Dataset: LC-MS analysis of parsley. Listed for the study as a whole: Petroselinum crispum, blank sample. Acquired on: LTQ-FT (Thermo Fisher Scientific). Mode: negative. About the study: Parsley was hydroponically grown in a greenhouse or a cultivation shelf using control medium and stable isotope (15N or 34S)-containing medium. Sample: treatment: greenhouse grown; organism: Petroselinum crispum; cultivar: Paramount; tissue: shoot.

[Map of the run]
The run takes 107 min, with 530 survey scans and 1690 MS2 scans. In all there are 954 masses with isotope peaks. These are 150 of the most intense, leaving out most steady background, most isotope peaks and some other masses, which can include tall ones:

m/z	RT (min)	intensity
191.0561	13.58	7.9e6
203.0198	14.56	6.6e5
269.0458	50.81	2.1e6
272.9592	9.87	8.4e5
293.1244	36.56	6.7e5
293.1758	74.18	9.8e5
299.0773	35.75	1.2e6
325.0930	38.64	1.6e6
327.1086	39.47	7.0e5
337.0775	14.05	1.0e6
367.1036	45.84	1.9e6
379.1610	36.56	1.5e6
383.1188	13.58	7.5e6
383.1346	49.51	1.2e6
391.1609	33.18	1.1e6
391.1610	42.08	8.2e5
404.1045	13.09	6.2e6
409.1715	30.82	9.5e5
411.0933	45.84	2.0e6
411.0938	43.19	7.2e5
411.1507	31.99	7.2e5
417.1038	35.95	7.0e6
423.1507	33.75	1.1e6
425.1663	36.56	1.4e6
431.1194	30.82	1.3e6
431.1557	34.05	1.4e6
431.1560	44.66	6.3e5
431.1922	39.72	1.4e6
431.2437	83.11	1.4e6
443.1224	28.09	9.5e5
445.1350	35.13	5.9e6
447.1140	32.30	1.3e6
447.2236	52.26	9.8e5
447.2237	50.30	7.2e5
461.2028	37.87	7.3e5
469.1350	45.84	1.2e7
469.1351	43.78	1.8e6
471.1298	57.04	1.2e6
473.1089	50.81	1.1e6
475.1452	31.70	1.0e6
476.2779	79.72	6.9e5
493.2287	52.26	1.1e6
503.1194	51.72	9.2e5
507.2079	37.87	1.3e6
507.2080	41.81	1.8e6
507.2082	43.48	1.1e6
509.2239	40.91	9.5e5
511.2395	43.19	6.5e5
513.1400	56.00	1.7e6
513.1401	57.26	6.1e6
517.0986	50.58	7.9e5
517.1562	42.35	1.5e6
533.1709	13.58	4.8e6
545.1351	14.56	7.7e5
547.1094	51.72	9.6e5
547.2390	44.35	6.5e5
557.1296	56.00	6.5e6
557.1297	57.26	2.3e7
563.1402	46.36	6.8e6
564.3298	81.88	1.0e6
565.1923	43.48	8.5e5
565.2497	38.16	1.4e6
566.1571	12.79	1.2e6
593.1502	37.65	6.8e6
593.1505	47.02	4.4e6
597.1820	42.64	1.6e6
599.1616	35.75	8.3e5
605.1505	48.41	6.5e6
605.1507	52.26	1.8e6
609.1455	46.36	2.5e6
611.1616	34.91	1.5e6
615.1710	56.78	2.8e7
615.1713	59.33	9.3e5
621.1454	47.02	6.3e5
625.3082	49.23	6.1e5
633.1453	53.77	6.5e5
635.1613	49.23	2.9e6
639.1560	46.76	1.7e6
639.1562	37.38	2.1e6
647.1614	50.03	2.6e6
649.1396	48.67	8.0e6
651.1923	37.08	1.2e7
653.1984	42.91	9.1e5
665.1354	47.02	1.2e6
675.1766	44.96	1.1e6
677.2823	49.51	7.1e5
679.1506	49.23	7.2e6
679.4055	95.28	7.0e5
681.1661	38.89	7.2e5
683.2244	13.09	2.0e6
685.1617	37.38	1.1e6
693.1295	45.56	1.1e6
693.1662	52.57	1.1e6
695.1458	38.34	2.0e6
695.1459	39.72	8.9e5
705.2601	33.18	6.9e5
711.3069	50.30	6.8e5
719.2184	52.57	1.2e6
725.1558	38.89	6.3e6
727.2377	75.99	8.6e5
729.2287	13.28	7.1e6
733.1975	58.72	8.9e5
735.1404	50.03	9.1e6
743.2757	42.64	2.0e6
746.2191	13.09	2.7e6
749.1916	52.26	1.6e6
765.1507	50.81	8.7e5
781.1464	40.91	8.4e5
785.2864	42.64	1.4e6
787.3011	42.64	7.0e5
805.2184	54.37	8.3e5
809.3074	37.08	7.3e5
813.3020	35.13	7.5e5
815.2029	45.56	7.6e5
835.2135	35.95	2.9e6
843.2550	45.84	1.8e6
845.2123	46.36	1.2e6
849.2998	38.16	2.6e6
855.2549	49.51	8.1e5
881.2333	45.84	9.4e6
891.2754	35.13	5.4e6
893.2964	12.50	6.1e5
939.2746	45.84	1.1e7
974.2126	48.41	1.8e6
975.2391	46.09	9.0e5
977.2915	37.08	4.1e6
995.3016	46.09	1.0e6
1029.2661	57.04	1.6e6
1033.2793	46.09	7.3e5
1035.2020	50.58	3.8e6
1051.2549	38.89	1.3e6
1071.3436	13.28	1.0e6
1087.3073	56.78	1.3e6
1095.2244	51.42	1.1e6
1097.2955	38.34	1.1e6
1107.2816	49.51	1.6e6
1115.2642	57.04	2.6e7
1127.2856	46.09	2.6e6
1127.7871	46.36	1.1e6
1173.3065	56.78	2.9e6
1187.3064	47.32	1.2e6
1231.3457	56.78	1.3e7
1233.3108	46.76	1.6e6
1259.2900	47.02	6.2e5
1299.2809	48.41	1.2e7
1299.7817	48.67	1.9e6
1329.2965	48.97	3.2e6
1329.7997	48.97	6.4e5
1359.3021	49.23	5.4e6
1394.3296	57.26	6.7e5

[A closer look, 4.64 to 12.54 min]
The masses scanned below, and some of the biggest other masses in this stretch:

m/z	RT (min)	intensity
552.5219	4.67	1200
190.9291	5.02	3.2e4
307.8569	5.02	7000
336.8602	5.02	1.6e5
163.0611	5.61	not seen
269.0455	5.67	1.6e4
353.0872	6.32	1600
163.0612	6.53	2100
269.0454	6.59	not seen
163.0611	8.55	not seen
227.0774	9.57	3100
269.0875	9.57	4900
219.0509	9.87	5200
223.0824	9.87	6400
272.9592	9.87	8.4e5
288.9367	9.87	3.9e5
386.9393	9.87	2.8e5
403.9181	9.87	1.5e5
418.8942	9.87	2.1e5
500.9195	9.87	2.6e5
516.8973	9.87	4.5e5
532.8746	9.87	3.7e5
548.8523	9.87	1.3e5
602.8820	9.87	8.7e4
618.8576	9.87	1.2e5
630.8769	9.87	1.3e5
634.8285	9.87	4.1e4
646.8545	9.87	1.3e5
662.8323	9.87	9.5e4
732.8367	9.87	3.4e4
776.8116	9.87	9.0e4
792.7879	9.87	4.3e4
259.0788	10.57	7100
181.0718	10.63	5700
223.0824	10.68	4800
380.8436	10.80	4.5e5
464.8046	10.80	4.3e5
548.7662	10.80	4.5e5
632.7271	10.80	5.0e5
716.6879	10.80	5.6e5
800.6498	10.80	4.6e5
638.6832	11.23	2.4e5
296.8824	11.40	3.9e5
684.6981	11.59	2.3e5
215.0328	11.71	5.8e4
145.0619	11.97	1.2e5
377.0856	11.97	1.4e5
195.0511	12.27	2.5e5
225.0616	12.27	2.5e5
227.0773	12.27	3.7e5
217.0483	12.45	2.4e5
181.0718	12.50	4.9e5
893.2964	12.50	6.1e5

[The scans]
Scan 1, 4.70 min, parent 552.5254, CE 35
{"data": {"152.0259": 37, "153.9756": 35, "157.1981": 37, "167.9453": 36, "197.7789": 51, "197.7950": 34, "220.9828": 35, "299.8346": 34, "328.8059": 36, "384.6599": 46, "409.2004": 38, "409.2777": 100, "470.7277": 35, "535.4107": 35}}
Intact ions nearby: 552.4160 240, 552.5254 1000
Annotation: Likely inorganic or metal-containing ion.

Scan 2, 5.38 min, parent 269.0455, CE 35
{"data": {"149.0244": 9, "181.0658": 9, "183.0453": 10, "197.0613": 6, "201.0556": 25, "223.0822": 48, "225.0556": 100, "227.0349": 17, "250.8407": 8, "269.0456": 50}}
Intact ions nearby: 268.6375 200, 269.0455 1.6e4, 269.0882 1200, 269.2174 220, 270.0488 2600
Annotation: Ion C15H9O5-, likely [M-H]- of C15H10O5; structure open.
Fragment ions: 269.0456: C15H9O5- precursor; 227.0349: C13H7O4- (loss of C2H2O); 225.0556: C14H9O3- (loss of CO2); 197.0613: C13H9O2- (loss of C2O3); 183.0453: C12H7O2- (loss of C3H2O3); 181.0658: C13H9O- (loss of C2O4); 149.0244: C8H5O3- (loss of C7H4O2)
Ranked candidates for C15H10O5 [M-H]-: 3-(2,4-dihydroxyphenyl)-7-hydroxychromen-2-one, O=c1oc2cc(O)ccc2cc1-c1ccc(O)cc1O (in silico): 5%; Pelargonidin, [O-]c1cc2c(O)cc(O)cc2[o+]c1-c1ccc(O)cc1: 5%; 6,8-dihydroxy-3-(4-hydroxyphenyl)isochromen-1-one, O=c1oc(-c2ccc(O)cc2)cc2cc(O)cc(O)c12: 4%; not listed: 86%

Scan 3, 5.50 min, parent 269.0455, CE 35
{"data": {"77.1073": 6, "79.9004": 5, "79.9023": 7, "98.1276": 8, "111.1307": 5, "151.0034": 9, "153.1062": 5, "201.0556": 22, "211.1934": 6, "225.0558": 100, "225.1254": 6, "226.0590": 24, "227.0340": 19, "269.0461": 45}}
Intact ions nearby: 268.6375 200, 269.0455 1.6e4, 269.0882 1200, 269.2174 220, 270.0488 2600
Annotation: Ion C15H9O5-, likely [M-H]- of C15H10O5; structure open.
Fragment ions: 269.0461: C15H9O5- precursor; 227.0340: C13H7O4- (loss of C2H2O); 225.0558: C14H9O3- (loss of CO2)
Ranked candidates for C15H10O5 [M-H]-: 2'-Hydroxydaidzein, O=c1c(-c2ccc(O)cc2O)coc2cc(O)ccc12: 11%; Emodin, Cc1cc(O)c2c(c1)C(=O)c1cc(O)cc(O)c1C2=O: 6%; 3,5,7-trihydroxy-2-(4-hydroxyphenyl)inden-1-one, O=C1C(c2ccc(O)cc2)=C(O)c2cc(O)cc(O)c21: 5%; Genistein, O=c1c(-c2ccc(O)cc2)coc2cc(O)cc(O)c12: 3%; not listed: 75%

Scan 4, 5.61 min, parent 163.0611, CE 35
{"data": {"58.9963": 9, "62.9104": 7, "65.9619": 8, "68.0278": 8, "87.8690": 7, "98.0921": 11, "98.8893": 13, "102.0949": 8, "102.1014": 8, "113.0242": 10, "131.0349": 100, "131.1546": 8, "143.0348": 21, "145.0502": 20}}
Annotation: Ion formula C6H11O5-; adduct and structure open.
Fragment ions: 145.0502: C6H9O4- (loss of H2O); 131.0349: C5H7O4- (loss of CH4O); 113.0242: C5H5O3-

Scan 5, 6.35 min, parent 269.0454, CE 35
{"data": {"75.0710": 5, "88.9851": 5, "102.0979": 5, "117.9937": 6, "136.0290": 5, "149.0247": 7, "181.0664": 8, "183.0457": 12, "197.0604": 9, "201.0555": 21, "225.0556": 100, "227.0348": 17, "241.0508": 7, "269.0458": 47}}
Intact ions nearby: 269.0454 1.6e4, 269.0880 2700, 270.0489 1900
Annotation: Ion C15H9O5-, likely [M-H]- of C15H10O5; structure open.
Fragment ions: 269.0458: C15H9O5- precursor; 241.0508: C14H9O4- (loss of CO); 227.0348: C13H7O4- (loss of C2H2O); 225.0556: C14H9O3- (loss of CO2); 197.0604: C13H9O2- (loss of C2O3); 183.0457: C12H7O2- (loss of C3H2O3); 181.0664: C13H9O- (loss of C2O4); 149.0247: C8H5O3- (loss of C7H4O2)
Ranked candidates for C15H10O5 [M-H]-: 3-(2,4-dihydroxyphenyl)-7-hydroxychromen-2-one, O=c1oc2cc(O)ccc2cc1-c1ccc(O)cc1O (in silico): 5%; Pelargonidin, [O-]c1cc2c(O)cc(O)cc2[o+]c1-c1ccc(O)cc1: 5%; 6,8-dihydroxy-3-(4-hydroxyphenyl)isochromen-1-one, O=c1oc(-c2ccc(O)cc2)cc2cc(O)cc(O)c12: 4%; not listed: 86%

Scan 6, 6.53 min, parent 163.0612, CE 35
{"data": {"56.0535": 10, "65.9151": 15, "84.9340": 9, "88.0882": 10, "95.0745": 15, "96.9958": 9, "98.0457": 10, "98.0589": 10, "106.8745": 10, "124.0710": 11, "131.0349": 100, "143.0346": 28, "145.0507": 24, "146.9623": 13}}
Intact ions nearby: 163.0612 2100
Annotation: Ion formula C6H11O5-; adduct and structure open.
Fragment ions: 145.0507: C6H9O4- (loss of H2O); 131.0349: C5H7O4- (loss of CH4O)

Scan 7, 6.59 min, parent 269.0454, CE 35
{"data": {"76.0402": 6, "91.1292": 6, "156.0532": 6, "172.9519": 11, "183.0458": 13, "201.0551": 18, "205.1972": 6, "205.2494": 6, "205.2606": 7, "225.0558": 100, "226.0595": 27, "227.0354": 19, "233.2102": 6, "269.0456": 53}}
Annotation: Ion C15H9O5-, likely [M-H]- of C15H10O5; structure open.
Fragment ions: 269.0456: C15H9O5- precursor; 227.0354: C13H7O4- (loss of C2H2O); 225.0558: C14H9O3- (loss of CO2); 183.0458: C12H7O2- (loss of C3H2O3)
Ranked candidates for C15H10O5 [M-H]-: 2'-Hydroxydaidzein, O=c1c(-c2ccc(O)cc2O)coc2cc(O)ccc12: 9%; Emodin, Cc1cc(O)c2c(c1)C(=O)c1cc(O)cc(O)c1C2=O: 6%; 4,5,7-trihydroxy-3-phenylchromen-2-one, O=c1oc2cc(O)cc(O)c2c(O)c1-c1ccccc1: 6%; not listed: 79%

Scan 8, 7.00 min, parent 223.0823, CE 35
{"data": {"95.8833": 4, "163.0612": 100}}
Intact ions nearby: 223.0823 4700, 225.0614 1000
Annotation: Ion formula C8H15O7-; adduct and structure open.
Fragment ions: 163.0612: C6H11O5- (loss of C2H4O2)

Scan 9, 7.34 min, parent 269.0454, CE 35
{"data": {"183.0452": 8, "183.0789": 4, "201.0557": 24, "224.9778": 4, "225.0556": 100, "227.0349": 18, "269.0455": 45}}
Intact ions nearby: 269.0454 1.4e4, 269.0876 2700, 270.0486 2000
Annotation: Ion C15H9O5-, likely [M-H]- of C15H10O5; structure open.
Fragment ions: 269.0455: C15H9O5- precursor; 227.0349: C13H7O4- (loss of C2H2O); 225.0556: C14H9O3- (loss of CO2); 183.0452: C12H7O2- (loss of C3H2O3)
Ranked candidates for C15H10O5 [M-H]-: 3-(2,4-dihydroxyphenyl)-7-hydroxychromen-2-one, O=c1oc2cc(O)ccc2cc1-c1ccc(O)cc1O (in silico): 5%; Pelargonidin, [O-]c1cc2c(O)cc(O)cc2[o+]c1-c1ccc(O)cc1: 5%; 6,8-dihydroxy-3-(4-hydroxyphenyl)isochromen-1-one, O=c1oc(-c2ccc(O)cc2)cc2cc(O)cc(O)c12: 4%; not listed: 86%

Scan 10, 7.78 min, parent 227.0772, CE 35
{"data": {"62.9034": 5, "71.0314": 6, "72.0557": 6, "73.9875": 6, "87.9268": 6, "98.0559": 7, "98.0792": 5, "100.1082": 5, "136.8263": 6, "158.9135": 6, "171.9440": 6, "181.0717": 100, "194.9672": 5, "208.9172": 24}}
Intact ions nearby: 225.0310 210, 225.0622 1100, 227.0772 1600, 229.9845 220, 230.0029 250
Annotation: Ion formula C7H15O8-; adduct and structure open.
Fragment ions: 181.0717: C6H13O6- (loss of CH2O2)

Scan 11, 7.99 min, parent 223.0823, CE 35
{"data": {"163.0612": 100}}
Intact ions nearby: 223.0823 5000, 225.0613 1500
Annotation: Ion formula C8H15O7-; adduct and structure open.
Fragment ions: 163.0612: C6H11O5- (loss of C2H4O2)

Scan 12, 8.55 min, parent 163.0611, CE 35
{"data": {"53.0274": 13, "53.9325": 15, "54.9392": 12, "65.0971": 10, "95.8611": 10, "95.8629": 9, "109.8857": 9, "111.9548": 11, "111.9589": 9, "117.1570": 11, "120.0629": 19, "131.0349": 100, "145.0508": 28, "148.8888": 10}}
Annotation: Ion formula C6H11O5-; adduct and structure open.
Fragment ions: 145.0508: C6H9O4- (loss of H2O); 131.0349: C5H7O4- (loss of CH4O)

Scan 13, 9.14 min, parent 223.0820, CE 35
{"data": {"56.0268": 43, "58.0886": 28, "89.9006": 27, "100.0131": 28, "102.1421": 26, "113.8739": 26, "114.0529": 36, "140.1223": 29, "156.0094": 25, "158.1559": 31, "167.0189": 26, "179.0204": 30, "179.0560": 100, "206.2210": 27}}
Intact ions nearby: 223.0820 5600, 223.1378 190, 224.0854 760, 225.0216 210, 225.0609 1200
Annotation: Best ion formula, uncertain: C8H15O7-. Some main peaks are unassigned, so the spectrum may be mixed.

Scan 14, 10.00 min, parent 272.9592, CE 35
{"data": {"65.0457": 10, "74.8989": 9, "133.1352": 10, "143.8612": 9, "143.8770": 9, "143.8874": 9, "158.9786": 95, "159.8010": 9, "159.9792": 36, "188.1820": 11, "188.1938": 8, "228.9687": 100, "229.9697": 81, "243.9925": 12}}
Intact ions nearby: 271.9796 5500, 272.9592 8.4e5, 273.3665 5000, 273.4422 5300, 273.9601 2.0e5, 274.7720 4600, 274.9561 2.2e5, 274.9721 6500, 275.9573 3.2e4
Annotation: Likely inorganic or metal-containing ion.

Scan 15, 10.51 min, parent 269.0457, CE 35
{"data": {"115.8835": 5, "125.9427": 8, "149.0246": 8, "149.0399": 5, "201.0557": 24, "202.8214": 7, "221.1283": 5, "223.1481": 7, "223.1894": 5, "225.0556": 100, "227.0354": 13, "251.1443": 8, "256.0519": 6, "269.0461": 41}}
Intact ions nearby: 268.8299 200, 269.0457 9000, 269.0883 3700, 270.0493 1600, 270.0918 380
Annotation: Ion C15H9O5-, likely [M-H]- of C15H10O5; structure open.
Fragment ions: 269.0461: C15H9O5- precursor; 227.0354: C13H7O4- (loss of C2H2O); 225.0556: C14H9O3- (loss of CO2); 149.0246: C8H5O3- (loss of C7H4O2)
Ranked candidates for C15H10O5 [M-H]-: 2'-Hydroxydaidzein, O=c1c(-c2ccc(O)cc2O)coc2cc(O)ccc12: 23%; Rheinanthrone, O=C(O)c1cc(O)c2c(c1)Cc1cccc(O)c1C2=O: 11%; 3,5,7-trihydroxy-2-(4-hydroxyphenyl)inden-1-one, O=C1C(c2ccc(O)cc2)=C(O)c2cc(O)cc(O)c21: 6%; 4,5,7-trihydroxy-3-phenylchromen-2-one, O=c1oc2cc(O)cc(O)c2c(O)c1-c1ccccc1: 6%; 3-(3,5-dihydroxyphenyl)-6-hydroxychromen-2-one, O=c1oc2ccc(O)cc2cc1-c1cc(O)cc(O)c1: 4%; not listed: 50%

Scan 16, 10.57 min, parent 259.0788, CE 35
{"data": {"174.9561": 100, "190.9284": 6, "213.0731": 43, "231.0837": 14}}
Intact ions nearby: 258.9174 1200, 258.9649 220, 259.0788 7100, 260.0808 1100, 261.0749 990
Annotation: Neutral losses: CO to 231.0837, CH2O2 to 213.0731.

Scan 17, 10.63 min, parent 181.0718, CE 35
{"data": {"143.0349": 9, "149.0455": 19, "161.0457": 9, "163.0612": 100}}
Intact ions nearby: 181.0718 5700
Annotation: Likely Mannitol, OCC(O)C(O)C(O)C(O)CO or a close isomer (C6H14O6, [M-H]-). Class: Organooxygen compounds.
Fragment ions: 163.0612: C6H11O5- (loss of H2O); 149.0455: C5H9O5- (loss of CH4O)

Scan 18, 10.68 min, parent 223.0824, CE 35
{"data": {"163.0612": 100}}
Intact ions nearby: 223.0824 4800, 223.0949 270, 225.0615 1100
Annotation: Ion formula C8H15O7-; adduct and structure open.
Fragment ions: 163.0612: C6H11O5- (loss of C2H4O2)

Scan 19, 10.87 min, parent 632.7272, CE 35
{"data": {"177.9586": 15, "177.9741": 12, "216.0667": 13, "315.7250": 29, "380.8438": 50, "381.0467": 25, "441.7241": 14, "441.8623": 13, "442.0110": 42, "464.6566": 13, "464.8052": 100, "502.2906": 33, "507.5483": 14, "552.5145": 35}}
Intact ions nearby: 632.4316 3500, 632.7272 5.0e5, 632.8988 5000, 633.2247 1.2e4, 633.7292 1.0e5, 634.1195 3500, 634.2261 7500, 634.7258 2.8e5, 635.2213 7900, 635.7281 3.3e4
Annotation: Likely inorganic or metal-containing ion.

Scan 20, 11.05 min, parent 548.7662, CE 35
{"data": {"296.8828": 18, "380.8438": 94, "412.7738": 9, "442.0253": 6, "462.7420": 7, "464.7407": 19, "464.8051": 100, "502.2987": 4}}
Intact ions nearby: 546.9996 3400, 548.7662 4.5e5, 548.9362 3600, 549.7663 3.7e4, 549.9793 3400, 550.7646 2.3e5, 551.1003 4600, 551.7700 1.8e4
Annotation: Likely inorganic or metal-containing ion.

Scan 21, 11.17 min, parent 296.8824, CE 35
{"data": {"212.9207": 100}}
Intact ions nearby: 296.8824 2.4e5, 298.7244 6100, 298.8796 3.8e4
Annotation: Likely inorganic or metal-containing ion. A better scan would help confirm this.

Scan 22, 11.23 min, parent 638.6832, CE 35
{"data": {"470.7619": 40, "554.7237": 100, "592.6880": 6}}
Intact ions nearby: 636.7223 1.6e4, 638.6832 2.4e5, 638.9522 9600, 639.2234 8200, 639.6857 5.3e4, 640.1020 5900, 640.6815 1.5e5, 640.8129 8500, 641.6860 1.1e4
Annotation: Likely inorganic or metal-containing ion.

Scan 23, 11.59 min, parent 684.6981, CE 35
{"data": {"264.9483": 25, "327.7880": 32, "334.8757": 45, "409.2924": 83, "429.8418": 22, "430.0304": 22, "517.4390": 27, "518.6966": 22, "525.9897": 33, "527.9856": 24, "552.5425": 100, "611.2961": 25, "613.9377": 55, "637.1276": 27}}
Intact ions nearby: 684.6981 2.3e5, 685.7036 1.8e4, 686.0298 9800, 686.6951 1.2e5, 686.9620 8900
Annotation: Likely inorganic or metal-containing ion.

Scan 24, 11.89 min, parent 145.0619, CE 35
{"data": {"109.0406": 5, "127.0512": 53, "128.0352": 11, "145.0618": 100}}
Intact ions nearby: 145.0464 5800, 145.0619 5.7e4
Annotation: Best ion formula, uncertain: C5H9N2O3-. A better scan would help confirm this.
Fragment ions: 145.0618: C5H9N2O3- precursor; 128.0352: C5H6NO3- (loss of NH3); 127.0512: C5H7N2O2- (loss of H2O); 109.0406: C5H5N2O- (loss of 2 H2O)
Ranked candidates for C5H10N2O3 [M-H]-: Glutamine, NC(=O)CCC(N)C(=O)O: 21%; 4,5-bis(hydroxymethyl)imidazolidin-2-one, O=C1NC(CO)C(CO)N1: 4%; not listed: 75%

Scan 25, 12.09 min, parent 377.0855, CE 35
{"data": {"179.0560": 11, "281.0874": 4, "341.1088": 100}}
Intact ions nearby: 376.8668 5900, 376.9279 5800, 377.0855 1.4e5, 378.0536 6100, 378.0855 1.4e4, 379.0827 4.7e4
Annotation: Neutral losses: HCl to 341.1088. Candidate ion formulas, none certain: C12H22ClO11- 0.53. If right, neutral C12H22O11, [M+Cl]-. Under C12H22ClO11-: peaks explained: 341.1088 C12H21O11-, 281.0874 C10H17O9-, 179.0560 C6H11O6-.

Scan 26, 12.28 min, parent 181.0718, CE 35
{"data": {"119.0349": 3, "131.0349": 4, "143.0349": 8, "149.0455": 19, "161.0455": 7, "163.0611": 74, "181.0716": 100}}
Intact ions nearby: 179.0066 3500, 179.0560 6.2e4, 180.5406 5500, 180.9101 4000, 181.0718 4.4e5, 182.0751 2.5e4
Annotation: Likely Mannitol, OCC(O)C(O)C(O)C(O)CO or a close isomer (C6H14O6, [M-H]-). Class: Organooxygen compounds.
Fragment ions: 181.0716: C6H13O6- precursor; 163.0611: C6H11O5- (loss of H2O); 149.0455: C5H9O5- (loss of CH4O); 131.0349: C5H7O4-; 119.0349: C4H7O4- (loss of C2H6O2)

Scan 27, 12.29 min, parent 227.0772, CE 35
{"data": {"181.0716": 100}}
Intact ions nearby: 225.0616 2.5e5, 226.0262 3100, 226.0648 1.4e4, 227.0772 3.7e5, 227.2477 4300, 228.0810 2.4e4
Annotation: Ion formula C7H15O8-; adduct and structure open.
Fragment ions: 181.0716: C6H13O6- (loss of CH2O2)

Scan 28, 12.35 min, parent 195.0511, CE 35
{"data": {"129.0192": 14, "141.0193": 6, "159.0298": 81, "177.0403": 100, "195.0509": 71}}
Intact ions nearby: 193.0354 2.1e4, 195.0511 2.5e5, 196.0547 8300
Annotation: [M-H]- of C6H12O7; a weak lead is Gluconic acid, O=C(O)C(O)C(O)C(O)C(O)CO or something close to it.
Fragment ions: 195.0509: C6H11O7- precursor; 177.0403: C6H9O6- (loss of H2O); 159.0298: C6H7O5- (loss of 2 H2O); 141.0193: C6H5O4- (loss of 3 H2O); 129.0192: C5H5O4-
Ranked candidates for C6H12O7 [M-H]-: Gluconic acid, O=C(O)C(O)C(O)C(O)C(O)CO: 29%; 2,2,6,6,6-pentahydroxyhexanoic acid, O=C(O)C(O)(O)CCCC(O)(O)O: 7%; 3,4,4,5,6-pentahydroxyhexanoic acid, O=C(O)CC(O)C(O)(O)C(O)CO: 4%; O=C(O)C(O)C(O)(CO)C(O)CO (in silico): 3%; not listed: 57%

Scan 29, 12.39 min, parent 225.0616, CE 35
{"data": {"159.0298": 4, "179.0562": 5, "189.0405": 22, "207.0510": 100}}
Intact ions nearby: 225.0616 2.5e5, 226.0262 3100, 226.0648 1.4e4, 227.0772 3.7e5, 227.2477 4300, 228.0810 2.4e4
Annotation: Ion formula C7H13O8-; adduct and structure open.
Fragment ions: 207.0510: C7H11O7- (loss of H2O); 189.0405: C7H9O6- (loss of 2 H2O); 179.0562: C6H11O6- (loss of CH2O2); 159.0298: C6H7O5-

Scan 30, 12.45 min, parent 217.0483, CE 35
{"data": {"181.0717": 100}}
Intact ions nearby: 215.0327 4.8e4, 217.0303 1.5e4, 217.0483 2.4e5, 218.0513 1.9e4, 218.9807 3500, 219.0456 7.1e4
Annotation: [M+Cl]- of C6H14O6; a weak lead is Mannitol, OCC(O)C(O)C(O)C(O)CO or something close to it.
Fragment ions: 181.0717: C6H13O6- (loss of HCl)

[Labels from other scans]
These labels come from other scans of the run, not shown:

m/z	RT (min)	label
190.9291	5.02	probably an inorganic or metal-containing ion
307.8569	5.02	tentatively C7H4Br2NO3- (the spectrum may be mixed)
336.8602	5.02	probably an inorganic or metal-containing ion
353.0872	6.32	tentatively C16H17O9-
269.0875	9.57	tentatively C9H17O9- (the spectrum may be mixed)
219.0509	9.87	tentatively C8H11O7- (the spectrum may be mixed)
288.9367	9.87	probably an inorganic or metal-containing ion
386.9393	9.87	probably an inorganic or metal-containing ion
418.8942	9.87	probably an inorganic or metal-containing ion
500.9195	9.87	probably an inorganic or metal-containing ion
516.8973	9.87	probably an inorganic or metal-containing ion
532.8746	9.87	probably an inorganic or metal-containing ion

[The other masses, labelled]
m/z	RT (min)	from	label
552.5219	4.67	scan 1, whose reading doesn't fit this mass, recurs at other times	not assigned (perhaps background, or a peak's tail)
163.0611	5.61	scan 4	C6H11O5- (not in the survey scan, so doubtful)
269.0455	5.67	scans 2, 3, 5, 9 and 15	probably C15H10O5 [M-H]-
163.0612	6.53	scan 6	C6H11O5-
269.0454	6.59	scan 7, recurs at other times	probably C15H10O5 [M-H]- (not in the survey scan, so doubtful) (perhaps background, or a peak's tail)
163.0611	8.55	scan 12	C6H11O5- (not in the survey scan, so doubtful)
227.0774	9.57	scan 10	C7H15O8-
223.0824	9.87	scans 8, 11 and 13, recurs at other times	C8H15O7- (perhaps background, or a peak's tail)
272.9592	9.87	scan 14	probably an inorganic or metal-containing ion
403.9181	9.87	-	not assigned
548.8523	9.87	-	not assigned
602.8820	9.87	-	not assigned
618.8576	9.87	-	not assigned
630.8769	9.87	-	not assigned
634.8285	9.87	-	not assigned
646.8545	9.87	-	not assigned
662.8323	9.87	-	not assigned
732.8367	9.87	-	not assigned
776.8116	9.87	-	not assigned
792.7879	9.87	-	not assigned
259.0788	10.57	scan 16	not assigned
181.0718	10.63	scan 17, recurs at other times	likely Mannitol or an isomer, C6H14O6 [M-H]- (perhaps background, or a peak's tail)
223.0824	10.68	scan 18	C8H15O7-
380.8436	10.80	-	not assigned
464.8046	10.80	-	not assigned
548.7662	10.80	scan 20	probably an inorganic or metal-containing ion
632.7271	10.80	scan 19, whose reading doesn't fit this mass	not assigned
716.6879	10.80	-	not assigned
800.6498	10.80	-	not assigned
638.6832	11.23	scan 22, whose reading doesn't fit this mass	not assigned
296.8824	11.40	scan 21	probably an inorganic or metal-containing ion
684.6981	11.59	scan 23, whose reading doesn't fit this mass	not assigned
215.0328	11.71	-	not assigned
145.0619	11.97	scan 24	tentatively C5H9N2O3-
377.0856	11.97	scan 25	not assigned
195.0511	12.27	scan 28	tentatively Gluconic acid or an isomer, C6H12O7 [M-H]-
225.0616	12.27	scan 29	C7H13O8-
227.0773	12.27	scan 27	C7H15O8-
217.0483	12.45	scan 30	tentatively Mannitol or an isomer, C6H14O6 [M+Cl]-
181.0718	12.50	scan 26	likely Mannitol or an isomer, C6H14O6 [M-H]-
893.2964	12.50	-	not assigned